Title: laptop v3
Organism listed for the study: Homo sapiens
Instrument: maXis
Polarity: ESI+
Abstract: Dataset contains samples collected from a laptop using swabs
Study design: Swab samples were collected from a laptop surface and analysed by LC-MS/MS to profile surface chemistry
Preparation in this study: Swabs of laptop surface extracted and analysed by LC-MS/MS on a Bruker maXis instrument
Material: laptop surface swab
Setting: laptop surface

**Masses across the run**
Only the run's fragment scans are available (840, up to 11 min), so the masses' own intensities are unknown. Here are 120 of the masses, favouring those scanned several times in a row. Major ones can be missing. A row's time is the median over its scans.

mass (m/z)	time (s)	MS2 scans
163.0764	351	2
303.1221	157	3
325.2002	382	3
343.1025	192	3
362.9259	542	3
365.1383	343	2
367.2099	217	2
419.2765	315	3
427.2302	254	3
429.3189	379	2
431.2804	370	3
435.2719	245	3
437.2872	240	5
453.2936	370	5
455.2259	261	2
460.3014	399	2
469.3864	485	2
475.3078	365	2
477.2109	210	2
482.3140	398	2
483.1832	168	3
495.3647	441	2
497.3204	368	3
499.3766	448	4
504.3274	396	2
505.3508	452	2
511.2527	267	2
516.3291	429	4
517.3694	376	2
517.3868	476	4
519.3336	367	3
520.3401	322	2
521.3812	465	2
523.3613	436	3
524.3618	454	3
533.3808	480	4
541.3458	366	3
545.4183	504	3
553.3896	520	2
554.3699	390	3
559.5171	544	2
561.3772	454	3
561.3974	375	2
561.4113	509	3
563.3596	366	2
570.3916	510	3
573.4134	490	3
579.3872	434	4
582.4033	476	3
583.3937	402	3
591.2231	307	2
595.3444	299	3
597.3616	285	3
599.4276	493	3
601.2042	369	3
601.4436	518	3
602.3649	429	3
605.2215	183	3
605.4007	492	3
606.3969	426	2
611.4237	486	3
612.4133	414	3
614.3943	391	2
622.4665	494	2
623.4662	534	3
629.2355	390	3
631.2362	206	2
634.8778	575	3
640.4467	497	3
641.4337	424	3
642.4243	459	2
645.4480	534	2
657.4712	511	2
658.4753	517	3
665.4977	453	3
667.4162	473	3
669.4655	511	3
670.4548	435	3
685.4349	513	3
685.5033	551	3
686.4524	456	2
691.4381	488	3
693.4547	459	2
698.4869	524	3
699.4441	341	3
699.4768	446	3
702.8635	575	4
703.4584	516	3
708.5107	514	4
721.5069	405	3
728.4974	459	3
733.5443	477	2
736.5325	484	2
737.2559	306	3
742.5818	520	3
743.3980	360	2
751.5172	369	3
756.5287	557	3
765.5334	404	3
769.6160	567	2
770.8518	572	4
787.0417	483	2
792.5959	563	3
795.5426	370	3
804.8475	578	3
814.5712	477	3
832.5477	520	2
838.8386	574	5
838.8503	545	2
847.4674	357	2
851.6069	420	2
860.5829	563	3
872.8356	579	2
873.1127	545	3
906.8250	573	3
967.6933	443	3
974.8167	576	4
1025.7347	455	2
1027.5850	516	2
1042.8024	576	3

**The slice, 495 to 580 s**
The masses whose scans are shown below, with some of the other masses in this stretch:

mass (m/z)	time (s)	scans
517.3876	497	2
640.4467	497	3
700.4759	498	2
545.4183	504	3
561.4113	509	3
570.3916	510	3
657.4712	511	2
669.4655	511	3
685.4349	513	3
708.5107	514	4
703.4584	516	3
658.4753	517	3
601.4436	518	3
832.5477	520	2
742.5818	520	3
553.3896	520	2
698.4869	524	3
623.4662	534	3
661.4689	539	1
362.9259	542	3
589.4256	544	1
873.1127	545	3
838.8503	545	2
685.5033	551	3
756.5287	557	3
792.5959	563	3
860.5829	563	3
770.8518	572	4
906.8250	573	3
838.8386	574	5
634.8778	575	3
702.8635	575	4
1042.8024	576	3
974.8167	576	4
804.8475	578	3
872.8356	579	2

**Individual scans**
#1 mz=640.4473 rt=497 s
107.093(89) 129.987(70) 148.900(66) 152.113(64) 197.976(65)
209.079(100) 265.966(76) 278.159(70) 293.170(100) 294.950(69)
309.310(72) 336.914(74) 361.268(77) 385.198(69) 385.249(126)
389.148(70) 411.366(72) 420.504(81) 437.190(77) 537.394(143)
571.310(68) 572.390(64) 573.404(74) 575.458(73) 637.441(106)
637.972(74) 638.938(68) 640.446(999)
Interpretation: Ion formula probably C37H64NNaO4P+. A better scan would help confirm this.

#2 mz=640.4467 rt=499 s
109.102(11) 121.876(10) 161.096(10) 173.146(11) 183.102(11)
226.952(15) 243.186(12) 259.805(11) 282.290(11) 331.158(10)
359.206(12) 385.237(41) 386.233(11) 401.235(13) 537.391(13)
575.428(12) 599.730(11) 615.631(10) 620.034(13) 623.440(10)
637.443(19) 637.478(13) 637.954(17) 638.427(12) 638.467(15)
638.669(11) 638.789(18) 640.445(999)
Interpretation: Ion formula probably C37H64NNaO4P+. A better scan would help confirm this.

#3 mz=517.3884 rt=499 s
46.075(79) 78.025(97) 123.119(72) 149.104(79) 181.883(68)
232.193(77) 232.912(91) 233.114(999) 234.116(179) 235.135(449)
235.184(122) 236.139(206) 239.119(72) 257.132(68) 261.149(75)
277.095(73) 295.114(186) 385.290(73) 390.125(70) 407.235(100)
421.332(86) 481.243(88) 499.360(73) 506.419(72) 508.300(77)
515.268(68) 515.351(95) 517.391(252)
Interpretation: Ion C30H54NaO5+, likely [M+Na]+ of C30H54O5; structure open. A better scan would help confirm this. (p = 0.77).
Peak formulas, by exact mass: 517.391 = C30H54NaO5+ (precursor); 421.332 = C26H45O4+ (C4H9NaO lost); 385.290 = C20H42NaO5+; 261.149 = C16H21O3+; 233.114 = C12H18NaO3+

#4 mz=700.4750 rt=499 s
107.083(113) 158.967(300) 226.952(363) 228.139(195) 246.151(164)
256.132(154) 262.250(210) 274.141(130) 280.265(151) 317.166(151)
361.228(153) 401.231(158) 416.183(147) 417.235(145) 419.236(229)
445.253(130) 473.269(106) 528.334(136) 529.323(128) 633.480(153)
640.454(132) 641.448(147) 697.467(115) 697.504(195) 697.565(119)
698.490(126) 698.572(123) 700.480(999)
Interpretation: Mass differences fit C2H4O2 to 640.454.

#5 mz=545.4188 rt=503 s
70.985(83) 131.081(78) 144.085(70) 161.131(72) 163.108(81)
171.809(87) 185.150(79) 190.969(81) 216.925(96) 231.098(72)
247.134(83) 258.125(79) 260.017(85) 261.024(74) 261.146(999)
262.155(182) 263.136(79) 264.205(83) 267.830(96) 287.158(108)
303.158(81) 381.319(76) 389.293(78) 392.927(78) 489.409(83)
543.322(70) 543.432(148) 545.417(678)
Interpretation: Ion formula probably C32H58NaO5+. A better scan would help confirm this. (p = 0.72).
Peak formulas, by exact mass: 545.417 = C32H58NaO5+ (precursor); 303.158 = C16H24NaO4+; 261.146 = C14H22NaO3+; 247.134 = C15H19O3+; 231.098 = C12H16NaO3+

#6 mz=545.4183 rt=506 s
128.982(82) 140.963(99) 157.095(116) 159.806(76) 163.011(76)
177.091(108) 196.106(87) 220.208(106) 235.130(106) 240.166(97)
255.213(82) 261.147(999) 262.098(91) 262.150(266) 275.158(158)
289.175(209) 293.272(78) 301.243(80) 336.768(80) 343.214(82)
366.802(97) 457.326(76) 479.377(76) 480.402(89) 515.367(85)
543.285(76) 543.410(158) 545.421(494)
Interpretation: Ion formula probably C32H58NaO5+. A better scan would help confirm this. (p = 0.72).
Peak formulas, by exact mass: 545.421 = C32H58NaO5+ (precursor); 515.367 = C30H52NaO5+ (C2H6 lost); 457.326 = C27H46NaO4+ (C5H12O lost); 235.130 = C12H20NaO3+; 177.091 = C11H13O2+; 128.982 = C4HO5+

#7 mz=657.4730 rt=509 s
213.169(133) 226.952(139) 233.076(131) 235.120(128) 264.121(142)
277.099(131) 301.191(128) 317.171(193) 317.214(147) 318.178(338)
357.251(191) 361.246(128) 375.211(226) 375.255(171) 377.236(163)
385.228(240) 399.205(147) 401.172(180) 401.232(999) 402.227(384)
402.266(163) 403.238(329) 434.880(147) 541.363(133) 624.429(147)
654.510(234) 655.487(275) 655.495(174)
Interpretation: Ion formula probably C38H66NaO7+. A better scan would help confirm this. Some main peaks are unassigned, so the spectrum may be mixed.

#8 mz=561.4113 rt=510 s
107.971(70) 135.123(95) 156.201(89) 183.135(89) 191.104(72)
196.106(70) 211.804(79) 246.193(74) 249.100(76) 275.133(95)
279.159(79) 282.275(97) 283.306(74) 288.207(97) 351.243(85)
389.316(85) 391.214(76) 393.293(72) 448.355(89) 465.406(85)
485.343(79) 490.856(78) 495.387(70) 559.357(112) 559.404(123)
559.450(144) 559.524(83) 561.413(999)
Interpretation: Ion formula probably C34H57O6+. A better scan would help confirm this.

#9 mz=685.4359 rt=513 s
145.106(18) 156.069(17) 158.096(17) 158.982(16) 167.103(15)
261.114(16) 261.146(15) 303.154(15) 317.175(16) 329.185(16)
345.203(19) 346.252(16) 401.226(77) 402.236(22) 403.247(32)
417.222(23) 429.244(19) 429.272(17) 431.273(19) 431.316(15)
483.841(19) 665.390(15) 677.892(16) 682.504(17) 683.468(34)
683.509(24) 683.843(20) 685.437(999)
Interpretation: Ion formula probably C42H63NaO4P+. Another ion of the same compound would help confirm this.

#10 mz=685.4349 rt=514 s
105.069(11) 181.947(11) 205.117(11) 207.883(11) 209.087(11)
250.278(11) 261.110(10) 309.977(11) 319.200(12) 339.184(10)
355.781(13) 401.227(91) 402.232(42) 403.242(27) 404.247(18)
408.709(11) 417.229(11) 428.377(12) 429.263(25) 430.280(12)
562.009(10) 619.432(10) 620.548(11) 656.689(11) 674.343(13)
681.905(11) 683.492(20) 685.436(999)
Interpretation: Ion formula probably C42H63NaO4P+. Another ion of the same compound would help confirm this.

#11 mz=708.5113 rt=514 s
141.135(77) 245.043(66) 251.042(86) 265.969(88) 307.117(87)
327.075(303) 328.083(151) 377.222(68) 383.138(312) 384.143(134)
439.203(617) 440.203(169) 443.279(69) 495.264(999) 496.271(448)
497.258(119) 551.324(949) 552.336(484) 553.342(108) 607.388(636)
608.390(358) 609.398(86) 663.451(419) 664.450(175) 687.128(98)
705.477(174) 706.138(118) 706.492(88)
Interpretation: Mass differences fit C2H7N to 663.451. Tentative formulas, best first: C37H76NO7P2+ 0.11.

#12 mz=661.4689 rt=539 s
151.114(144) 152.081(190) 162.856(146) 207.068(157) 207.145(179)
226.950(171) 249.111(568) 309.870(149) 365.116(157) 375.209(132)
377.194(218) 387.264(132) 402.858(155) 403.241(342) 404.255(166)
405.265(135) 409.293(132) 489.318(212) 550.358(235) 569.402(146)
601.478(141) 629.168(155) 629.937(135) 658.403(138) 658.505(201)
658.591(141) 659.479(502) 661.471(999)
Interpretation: Small ions: 152.081 C7H10N3O+.

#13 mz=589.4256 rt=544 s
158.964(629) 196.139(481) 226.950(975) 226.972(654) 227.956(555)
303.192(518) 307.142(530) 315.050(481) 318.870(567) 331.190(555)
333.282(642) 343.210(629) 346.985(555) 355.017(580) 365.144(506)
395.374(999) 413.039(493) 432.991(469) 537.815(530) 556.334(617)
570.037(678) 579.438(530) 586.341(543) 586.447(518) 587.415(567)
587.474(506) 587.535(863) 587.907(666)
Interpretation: Ion formula probably C39H57O4+.

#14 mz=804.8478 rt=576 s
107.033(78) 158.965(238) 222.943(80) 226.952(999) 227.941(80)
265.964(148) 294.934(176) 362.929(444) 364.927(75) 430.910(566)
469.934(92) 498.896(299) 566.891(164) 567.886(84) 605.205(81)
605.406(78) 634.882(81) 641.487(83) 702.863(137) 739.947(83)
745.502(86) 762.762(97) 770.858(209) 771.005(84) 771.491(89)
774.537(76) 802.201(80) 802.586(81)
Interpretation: Mass differences fit H2S to 770.858. Small ions: 107.033 C3H7O4+.

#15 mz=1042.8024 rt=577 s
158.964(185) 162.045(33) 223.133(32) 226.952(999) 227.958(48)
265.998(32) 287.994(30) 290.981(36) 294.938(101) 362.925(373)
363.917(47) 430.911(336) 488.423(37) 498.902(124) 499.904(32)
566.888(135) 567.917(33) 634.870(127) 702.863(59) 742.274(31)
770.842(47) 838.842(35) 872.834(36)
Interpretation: Likely salt cluster ion. (p = 0.94)

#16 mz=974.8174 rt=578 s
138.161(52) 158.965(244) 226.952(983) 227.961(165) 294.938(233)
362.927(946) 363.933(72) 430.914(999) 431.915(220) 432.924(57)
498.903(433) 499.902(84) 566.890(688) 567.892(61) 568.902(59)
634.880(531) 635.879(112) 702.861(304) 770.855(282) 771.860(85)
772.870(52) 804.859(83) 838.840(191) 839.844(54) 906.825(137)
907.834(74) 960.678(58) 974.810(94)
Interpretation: Likely salt cluster ion. (p = 0.65)

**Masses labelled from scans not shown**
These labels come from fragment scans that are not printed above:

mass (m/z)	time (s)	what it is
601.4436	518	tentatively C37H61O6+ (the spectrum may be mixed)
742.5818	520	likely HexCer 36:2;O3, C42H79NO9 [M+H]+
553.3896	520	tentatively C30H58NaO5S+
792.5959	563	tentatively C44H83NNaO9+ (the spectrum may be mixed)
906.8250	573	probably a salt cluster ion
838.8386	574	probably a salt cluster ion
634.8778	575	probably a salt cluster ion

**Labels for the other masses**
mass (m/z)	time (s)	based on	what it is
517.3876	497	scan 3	probably C30H54O5 [M+Na]+
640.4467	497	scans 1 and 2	tentatively C37H64NNaO4P+
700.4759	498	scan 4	no label
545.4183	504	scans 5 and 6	tentatively C32H58NaO5+
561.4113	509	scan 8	tentatively C34H57O6+
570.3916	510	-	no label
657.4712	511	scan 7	tentatively C38H66NaO7+ (the spectrum may be mixed)
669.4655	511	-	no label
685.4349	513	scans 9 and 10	tentatively C42H63NaO4P+
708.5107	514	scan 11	no label
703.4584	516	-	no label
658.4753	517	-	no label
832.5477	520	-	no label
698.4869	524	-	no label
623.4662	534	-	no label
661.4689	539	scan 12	no label
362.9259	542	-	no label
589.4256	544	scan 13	tentatively C39H57O4+
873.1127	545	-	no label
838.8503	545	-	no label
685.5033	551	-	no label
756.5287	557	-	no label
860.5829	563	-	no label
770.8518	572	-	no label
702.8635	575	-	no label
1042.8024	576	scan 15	probably a salt cluster ion
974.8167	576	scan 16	probably a salt cluster ion
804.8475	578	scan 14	no label
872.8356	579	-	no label